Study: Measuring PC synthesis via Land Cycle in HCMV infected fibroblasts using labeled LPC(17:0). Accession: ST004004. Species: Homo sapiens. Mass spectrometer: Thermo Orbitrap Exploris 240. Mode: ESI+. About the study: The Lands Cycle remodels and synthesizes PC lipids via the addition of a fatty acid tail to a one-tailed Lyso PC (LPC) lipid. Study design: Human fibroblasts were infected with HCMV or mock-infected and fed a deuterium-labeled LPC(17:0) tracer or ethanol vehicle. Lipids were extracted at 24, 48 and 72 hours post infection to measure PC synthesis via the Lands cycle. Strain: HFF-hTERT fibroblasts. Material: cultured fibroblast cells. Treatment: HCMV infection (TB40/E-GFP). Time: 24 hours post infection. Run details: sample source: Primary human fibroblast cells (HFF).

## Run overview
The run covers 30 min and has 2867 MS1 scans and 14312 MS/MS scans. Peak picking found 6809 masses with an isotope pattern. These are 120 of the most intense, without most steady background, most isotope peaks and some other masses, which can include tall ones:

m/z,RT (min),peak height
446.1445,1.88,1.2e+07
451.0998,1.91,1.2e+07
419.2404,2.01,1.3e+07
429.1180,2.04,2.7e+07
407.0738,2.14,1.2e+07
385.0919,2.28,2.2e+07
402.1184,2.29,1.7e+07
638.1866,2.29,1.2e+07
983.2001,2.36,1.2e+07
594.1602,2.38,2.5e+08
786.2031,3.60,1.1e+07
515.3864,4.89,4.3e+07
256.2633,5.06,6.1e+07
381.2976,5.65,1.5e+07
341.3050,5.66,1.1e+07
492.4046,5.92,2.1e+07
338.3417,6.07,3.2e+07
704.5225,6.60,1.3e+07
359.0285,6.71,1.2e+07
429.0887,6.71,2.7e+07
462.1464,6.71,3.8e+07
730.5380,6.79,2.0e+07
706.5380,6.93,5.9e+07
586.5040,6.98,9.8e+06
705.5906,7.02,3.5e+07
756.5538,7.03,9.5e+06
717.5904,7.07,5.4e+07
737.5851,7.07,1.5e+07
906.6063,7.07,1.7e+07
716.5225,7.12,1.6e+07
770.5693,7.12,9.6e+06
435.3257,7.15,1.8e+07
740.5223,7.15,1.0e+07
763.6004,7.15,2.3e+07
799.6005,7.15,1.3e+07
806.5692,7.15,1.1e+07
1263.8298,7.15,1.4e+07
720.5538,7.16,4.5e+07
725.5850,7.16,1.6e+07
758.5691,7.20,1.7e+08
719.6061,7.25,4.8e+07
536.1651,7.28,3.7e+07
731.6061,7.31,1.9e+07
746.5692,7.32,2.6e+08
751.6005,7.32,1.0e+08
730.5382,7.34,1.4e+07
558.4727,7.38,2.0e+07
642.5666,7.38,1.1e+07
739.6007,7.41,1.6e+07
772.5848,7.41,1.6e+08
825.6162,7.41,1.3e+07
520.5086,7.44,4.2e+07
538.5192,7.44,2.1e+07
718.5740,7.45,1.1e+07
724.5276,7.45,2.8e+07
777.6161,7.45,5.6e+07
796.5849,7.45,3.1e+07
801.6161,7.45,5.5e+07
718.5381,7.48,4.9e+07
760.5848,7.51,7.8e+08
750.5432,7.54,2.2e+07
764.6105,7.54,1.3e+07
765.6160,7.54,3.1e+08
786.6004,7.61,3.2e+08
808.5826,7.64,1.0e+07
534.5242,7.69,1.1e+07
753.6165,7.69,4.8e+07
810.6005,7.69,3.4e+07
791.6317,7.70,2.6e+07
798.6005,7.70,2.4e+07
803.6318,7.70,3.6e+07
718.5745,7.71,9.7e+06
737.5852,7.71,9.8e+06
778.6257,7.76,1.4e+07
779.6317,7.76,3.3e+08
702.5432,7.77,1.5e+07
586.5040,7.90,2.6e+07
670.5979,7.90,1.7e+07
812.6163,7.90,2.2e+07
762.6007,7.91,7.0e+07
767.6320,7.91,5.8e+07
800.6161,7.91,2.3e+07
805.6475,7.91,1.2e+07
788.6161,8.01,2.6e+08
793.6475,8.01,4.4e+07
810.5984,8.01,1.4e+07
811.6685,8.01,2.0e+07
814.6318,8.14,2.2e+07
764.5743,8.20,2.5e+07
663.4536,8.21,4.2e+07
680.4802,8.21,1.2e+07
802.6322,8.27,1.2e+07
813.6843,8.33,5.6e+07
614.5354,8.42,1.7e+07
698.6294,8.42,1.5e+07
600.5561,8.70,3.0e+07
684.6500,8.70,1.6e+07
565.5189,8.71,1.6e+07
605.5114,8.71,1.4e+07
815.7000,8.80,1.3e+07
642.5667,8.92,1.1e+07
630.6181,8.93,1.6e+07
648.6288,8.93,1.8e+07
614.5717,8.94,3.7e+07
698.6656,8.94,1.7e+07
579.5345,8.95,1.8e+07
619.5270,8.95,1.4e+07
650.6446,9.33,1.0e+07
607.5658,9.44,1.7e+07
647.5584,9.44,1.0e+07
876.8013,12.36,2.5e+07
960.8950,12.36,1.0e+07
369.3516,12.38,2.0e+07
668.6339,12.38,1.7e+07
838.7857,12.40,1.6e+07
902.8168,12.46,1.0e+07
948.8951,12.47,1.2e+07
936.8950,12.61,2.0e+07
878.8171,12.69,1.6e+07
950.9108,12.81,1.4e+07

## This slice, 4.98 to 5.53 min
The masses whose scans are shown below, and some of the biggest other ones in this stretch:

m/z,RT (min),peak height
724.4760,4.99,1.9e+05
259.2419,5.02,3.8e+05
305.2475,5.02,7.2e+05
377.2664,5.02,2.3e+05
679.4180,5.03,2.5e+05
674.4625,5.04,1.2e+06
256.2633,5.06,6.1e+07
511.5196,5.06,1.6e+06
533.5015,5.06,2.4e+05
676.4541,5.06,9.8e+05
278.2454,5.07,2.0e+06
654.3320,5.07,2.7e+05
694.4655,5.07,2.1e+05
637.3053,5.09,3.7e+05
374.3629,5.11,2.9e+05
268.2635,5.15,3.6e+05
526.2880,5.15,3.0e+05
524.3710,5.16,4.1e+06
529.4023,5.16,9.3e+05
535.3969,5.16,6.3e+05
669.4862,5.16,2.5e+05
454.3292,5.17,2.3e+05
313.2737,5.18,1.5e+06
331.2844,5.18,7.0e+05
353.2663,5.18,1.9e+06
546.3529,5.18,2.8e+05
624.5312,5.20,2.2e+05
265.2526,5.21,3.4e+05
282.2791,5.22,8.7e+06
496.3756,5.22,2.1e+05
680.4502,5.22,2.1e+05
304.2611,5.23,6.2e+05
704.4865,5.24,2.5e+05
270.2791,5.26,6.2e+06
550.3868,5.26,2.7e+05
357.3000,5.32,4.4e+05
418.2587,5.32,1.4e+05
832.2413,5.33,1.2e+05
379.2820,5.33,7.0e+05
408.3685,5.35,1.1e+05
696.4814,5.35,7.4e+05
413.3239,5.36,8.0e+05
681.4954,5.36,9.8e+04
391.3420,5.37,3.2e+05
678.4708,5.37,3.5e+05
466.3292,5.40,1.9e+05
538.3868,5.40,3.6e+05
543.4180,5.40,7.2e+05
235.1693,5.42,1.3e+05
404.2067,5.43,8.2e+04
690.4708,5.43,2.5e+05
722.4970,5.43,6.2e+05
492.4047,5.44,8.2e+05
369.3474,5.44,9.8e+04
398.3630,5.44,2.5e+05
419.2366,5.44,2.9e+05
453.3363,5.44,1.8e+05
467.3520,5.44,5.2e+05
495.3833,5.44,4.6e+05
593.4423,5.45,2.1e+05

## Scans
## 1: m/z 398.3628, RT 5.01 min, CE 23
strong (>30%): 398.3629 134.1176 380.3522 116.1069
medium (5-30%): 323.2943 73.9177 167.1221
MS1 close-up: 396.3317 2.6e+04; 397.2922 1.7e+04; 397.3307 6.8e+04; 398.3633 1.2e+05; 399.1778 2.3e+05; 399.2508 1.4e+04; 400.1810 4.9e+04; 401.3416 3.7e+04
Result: A weak lead: FA 18:1 amide of diisopropanolamine, C24H47NO3, [M+H]+.
Peaks:
398.3629 = C24H48NO3+ (precursor)
380.3522 = C24H46NO2+ (loss of H2O)
323.2943 = C21H39O2+ (loss of C3H9NO)
134.1176 = C6H16NO2+
116.1069 = C6H14NO+

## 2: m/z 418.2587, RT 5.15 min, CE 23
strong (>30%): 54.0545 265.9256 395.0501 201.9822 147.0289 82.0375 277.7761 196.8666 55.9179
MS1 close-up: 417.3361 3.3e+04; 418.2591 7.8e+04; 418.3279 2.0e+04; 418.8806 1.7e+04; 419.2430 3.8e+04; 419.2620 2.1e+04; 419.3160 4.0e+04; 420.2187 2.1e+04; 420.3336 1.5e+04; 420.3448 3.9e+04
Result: Tentative composition C24H36NO5+. Another ion of the same compound would help confirm this. Much of the strong signal is not assigned to this ion.

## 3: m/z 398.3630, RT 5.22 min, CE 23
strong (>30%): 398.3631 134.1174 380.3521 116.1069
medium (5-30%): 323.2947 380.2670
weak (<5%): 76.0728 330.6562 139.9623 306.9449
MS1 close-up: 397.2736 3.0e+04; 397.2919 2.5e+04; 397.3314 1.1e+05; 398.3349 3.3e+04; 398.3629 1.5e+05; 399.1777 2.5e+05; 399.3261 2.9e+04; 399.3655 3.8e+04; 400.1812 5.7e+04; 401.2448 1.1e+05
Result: A weak lead: FA 18:1 amide of diisopropanolamine, C24H47NO3, [M+H]+.
Peaks:
398.3631 = C24H48NO3+ (precursor)
380.3521 = C24H46NO2+ (loss of H2O)
323.2947 = C21H39O2+ (loss of C3H9NO)
134.1174 = C6H16NO2+
116.1069 = C6H14NO+

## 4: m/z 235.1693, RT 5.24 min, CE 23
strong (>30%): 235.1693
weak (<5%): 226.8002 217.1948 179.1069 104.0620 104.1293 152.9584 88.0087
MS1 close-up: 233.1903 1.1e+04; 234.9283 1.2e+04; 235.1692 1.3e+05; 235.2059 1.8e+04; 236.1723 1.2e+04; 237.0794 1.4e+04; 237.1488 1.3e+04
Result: Composition C15H23O2+; not identified further. A better scan would help confirm this.

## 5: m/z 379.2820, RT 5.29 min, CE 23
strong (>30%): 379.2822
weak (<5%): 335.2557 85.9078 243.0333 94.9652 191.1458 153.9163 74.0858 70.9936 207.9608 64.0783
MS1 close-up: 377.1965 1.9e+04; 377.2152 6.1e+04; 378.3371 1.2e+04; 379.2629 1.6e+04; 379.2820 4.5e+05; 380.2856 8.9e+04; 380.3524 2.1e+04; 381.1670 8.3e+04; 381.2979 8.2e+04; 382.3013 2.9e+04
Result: Tentative composition C21H40NaO4+. Another ion of the same compound would help confirm this.

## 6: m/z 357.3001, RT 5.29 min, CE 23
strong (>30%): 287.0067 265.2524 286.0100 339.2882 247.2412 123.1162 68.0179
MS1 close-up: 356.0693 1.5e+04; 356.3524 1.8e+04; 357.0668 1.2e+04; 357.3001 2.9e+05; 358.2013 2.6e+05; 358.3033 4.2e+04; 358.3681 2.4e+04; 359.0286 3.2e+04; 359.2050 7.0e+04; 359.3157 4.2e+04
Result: Tentative composition C21H41O4+.

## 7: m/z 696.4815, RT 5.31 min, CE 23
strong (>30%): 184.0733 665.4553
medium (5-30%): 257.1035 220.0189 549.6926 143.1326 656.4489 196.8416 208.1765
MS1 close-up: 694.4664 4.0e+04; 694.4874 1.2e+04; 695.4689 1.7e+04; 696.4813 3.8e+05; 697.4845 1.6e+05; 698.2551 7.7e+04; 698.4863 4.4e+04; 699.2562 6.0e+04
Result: Tentative composition C35H71NO10P+. Another ion of the same compound would help confirm this.
Peaks:
656.4489 = C32H67NO10P+ (loss of C3H4)
184.0733 = C5H15NO4P+

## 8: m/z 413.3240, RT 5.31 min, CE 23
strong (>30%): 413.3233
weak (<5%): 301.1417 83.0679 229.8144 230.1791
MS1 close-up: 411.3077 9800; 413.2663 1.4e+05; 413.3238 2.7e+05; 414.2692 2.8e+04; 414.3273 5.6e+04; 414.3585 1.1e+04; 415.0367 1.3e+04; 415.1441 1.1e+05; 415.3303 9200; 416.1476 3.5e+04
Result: Composition C22H46NaO5+; not identified further. Another ion of the same compound would help confirm this.

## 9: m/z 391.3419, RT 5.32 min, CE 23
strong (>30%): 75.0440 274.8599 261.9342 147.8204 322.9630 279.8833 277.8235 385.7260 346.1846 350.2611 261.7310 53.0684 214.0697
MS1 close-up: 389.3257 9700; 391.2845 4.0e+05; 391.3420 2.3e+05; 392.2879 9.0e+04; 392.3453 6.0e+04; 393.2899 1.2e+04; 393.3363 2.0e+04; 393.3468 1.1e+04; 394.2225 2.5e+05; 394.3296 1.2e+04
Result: Comes out with scan 8, and together they fit one molecule, C22H46O5, as [M+Na]+ there and [M+H]+ here. That would make the ion C22H47O5+.

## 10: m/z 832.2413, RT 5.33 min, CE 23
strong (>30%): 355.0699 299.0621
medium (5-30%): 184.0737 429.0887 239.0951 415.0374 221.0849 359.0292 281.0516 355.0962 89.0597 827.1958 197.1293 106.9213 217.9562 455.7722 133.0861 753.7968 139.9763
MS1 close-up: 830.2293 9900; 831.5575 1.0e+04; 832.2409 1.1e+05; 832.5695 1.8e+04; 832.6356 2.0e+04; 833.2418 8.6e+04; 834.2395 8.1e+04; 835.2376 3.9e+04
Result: Likely siloxane background ion.

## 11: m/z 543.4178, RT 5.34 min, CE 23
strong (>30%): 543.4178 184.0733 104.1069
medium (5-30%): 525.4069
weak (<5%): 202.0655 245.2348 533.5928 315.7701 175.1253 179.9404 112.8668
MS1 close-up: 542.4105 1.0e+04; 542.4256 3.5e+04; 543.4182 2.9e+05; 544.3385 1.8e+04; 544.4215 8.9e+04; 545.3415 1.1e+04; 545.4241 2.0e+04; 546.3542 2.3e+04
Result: Neutral losses: H2O to 525.4069. Formula candidates: C30H59N2O4S+ 0.23.

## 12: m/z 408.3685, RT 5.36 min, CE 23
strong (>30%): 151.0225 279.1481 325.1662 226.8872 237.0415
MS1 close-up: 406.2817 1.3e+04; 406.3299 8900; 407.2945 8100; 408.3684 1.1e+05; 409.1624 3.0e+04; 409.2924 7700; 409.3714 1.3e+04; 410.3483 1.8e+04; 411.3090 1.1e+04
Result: Elutes with scan 8, and together they fit one molecule, C22H46O5, as [M+Na]+ there and [M+NH4]+ here. So this ion is probably C22H50NO5+.

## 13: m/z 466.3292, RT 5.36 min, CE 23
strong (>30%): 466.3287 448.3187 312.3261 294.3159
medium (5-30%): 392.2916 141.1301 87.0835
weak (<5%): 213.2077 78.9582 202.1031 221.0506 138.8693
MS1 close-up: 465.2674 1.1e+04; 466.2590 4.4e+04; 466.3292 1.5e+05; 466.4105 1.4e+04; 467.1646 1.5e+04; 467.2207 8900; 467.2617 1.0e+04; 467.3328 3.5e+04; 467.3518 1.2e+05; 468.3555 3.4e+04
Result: Ion C23H49NO6P+, likely [M+H]+ of C23H48NO6P; structure open. Likely class: Glycerophospholipids.
Peaks:
466.3287 = C23H49NO6P+ (precursor)
448.3187 = C23H47NO5P+ (loss of H2O)
392.2916 = C20H43NO4P+ (loss of C3H6O2)
312.3261 = C20H42NO+
294.3159 = C20H40N+
78.9582 = O3P+

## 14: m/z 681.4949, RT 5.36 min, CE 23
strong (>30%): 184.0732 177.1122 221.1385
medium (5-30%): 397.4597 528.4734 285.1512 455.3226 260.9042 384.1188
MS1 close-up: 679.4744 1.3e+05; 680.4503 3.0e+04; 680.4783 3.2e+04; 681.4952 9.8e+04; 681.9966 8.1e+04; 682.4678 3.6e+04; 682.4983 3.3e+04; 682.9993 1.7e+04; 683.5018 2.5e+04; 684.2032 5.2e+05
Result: Formula candidates: C40H65N4O5+ 0.14.

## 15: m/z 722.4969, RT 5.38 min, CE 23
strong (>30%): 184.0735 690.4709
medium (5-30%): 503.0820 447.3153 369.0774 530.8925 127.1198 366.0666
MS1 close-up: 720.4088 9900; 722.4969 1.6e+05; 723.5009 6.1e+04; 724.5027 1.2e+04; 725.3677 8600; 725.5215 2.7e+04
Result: Tentative composition C37H73NO10P+. Likely class: Glycerophospholipids.
Peaks:
690.4709 = C36H69NO9P+ (loss of CH4O)
184.0735 = C5H15NO4P+

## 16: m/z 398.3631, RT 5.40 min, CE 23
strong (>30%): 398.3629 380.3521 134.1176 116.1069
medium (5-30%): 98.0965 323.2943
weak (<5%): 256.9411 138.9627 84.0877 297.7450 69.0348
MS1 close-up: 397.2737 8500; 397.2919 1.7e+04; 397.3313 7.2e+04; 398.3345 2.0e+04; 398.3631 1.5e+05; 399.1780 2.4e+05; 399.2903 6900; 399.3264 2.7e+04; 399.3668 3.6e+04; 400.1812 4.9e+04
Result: A weak lead: FA 18:1 amide of diisopropanolamine, C24H47NO3, [M+H]+.
Peaks:
398.3629 = C24H48NO3+ (precursor)
380.3521 = C24H46NO2+ (loss of H2O)
323.2943 = C21H39O2+ (loss of C3H9NO)
134.1176 = C6H16NO2+
116.1069 = C6H14NO+
98.0965 = C6H12N+

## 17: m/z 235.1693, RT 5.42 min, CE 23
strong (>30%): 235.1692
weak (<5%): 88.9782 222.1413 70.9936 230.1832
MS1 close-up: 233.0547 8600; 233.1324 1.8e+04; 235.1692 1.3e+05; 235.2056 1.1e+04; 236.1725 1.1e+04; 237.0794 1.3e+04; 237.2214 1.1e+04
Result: Tentative composition C15H23O2+.

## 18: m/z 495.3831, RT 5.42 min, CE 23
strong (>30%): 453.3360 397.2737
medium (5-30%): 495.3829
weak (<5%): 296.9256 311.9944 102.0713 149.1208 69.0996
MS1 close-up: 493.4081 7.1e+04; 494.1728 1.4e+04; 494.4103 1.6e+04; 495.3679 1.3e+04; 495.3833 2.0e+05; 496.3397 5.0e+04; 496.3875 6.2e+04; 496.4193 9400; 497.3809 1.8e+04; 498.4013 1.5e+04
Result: Tentative composition C33H51O3+. A better scan would help confirm this.
Peaks:
495.3829 = C33H51O3+ (precursor)
453.3360 = C30H45O3+ (loss of C3H6)
397.2737 = C26H37O3+ (loss of C7H14)

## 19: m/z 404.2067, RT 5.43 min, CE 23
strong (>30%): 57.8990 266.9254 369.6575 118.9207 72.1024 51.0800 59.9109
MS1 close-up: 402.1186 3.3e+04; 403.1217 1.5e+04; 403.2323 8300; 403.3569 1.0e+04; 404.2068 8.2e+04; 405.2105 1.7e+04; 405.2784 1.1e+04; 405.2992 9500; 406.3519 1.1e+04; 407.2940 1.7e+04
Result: Tentative composition C22H30NO6+. A better scan would help confirm this. Much of the strong signal is not assigned to this ion.

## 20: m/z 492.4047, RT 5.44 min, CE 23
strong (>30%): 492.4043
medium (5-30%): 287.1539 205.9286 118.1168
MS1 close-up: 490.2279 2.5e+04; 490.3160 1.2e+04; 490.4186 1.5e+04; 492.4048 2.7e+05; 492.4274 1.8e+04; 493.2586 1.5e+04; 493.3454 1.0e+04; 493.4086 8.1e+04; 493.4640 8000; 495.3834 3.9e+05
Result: Tentative composition C30H54NO4+. A better scan would help confirm this.

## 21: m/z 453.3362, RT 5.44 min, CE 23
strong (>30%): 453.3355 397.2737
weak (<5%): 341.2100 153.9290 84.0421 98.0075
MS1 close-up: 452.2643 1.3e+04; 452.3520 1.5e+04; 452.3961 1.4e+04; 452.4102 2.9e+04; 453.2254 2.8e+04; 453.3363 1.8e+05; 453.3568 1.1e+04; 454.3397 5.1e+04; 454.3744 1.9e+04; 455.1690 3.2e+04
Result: Appears at about the same time as scan 18, whose fragments include this mass, so it may be a piece broken off in the ion source. From this scan alone: Composition C30H45O3+; not identified further.
Peaks:
453.3355 = C30H45O3+ (precursor)
397.2737 = C26H37O3+ (loss of C4H8)
341.2100 = C22H29O3+

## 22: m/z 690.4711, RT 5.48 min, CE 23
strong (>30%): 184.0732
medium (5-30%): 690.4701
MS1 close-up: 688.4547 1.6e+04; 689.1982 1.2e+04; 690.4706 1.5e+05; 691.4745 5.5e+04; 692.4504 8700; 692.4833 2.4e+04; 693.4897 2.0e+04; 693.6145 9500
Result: Appears at about the same time as scan 15, whose fragments include this mass, so it may be a piece formed before the scan. Without that clue: Likely the lipid PS 30:0 (C36H70NO10P, [M+H-H2O]+). A better scan would help confirm this.
Peaks:
690.4701 = C36H69NO9P+ (precursor)
184.0732 = C5H15NO4P+

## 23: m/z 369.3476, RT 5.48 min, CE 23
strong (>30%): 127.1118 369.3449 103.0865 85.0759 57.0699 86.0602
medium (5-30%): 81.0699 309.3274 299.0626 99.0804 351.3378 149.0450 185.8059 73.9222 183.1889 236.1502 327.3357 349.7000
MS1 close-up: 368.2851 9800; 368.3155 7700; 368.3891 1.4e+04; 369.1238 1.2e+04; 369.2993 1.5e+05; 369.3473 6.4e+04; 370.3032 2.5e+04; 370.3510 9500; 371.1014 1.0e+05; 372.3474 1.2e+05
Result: Ion C22H45N2O2+, likely [M+H]+ of C22H44N2O2; structure open. The spectrum may be mixed.
Peaks:
369.3449 = C22H45N2O2+ (precursor)
351.3378 = C22H43N2O+ (loss of H2O)
127.1118 = C8H15O+
103.0865 = C4H11N2O+
99.0804 = C6H11O+
86.0602 = C4H8NO+
85.0759 = C4H9N2+
81.0699 = C6H9+
57.0699 = C4H9+
Candidates for C22H44N2O2 [M+H]+, with the chance of each:
CCCCCCCCCCCCCCCCCC(=O)NCCNC(C)=O (in silico): 19%
not listed: 81%

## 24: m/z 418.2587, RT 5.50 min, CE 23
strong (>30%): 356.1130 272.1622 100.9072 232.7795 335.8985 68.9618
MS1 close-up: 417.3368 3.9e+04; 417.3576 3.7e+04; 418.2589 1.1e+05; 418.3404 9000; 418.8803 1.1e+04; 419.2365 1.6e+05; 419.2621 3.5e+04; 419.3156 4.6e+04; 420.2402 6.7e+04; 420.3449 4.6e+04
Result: Tentative composition C24H36NO5+. Another ion of the same compound would help confirm this. Much of the strong signal is not assigned to this ion.

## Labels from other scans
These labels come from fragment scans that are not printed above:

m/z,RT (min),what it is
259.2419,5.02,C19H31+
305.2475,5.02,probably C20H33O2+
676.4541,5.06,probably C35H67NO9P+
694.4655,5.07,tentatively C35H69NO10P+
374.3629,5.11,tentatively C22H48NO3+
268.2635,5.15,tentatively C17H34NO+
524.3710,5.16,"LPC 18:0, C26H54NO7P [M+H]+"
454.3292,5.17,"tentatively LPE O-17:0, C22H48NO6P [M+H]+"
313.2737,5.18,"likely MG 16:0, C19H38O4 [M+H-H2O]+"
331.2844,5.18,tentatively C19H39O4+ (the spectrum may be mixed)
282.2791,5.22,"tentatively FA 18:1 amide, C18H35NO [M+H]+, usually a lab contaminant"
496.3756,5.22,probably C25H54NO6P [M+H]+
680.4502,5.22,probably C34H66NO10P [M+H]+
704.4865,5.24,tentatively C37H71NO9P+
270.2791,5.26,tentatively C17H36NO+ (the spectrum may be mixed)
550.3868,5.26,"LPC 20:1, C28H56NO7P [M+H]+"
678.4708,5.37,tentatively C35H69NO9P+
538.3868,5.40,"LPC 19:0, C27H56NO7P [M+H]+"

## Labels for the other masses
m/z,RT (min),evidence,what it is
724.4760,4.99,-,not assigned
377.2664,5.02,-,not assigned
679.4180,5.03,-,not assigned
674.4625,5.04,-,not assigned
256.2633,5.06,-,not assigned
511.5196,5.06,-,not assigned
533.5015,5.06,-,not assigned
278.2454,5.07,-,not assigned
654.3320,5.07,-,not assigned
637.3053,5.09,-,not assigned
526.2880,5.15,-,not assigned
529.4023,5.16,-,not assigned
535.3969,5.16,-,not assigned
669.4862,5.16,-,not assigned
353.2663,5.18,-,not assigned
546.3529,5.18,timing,probably [M+Na]+ of the molecule that gives 524.3710 (LPC 18:0)
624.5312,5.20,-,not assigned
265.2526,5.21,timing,"probably [M+H-NH3]+ of the molecule that gives 282.2791 (tentatively FA 18:1 amide), usually a lab contaminant"
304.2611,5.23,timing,"probably [M+Na]+ of the molecule that gives 282.2791 (tentatively FA 18:1 amide), usually a lab contaminant"
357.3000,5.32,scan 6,tentatively C21H41O4+
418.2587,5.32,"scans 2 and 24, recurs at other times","tentatively C24H36NO5+ (the spectrum may be mixed) (perhaps background, or a peak's tail)"
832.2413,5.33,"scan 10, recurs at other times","probably a siloxane background ion (perhaps background, or a peak's tail)"
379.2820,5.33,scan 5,tentatively C21H40NaO4+
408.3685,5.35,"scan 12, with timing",probably [M+NH4]+ of the molecule that gives 413.3239 (C22H46O5)
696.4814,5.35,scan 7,tentatively C35H71NO10P+
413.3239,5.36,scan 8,"probably C22H46NaO5+, which with 391.3420 and 408.3685 fits [M+Na]+ of C22H46O5"
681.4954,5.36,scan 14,not assigned
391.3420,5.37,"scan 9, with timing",probably [M+H]+ of the molecule that gives 413.3239 (C22H46O5)
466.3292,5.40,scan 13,probably C23H48NO6P [M+H]+
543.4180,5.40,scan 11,not assigned
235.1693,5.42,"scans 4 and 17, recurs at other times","probably C15H23O2+ (perhaps background, or a peak's tail)"
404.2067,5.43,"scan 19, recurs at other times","tentatively C22H30NO6+ (the spectrum may be mixed) (perhaps background, or a peak's tail)"
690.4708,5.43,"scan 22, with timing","likely PS 30:0, C36H70NO10P [M+H-H2O]+, though it may just be an in-source fragment of the molecule that gives 722.4970 (tentatively C37H73NO10P+)"
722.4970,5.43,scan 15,tentatively C37H73NO10P+
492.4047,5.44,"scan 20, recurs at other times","tentatively C30H54NO4+ (perhaps background, or a peak's tail)"
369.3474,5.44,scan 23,probably C22H44N2O2 [M+H]+ (the spectrum may be mixed)
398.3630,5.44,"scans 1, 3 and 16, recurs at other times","tentatively FA 18:1 amide of diisopropanolamine, C24H47NO3 [M+H]+, usually a lab contaminant (perhaps background, or a peak's tail)"
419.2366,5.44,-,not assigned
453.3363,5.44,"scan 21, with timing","C30H45O3+, probably an in-source fragment of the molecule that gives 495.3833 (tentatively C33H51O3+)"
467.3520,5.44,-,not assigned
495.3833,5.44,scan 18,tentatively C33H51O3+
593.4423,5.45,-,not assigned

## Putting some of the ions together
- At 5.16 min, 2 masses probably come from one molecule, LPC 18:0 (C26H54NO7P): 524.3710 [M+H]+ and 546.3529 [M+Na]+.
- At 5.22 min, 3 masses probably come from one molecule, tentatively FA 18:1 amide (C18H35NO), usually a lab contaminant: 282.2791 [M+H]+, 304.2611 [M+Na]+ and 265.2526 [M+H-NH3]+.
- At 5.36 min, 3 masses probably come from one molecule, C22H46O5: 413.3239 [M+Na]+, 391.3420 [M+H]+ and 408.3685 [M+NH4]+.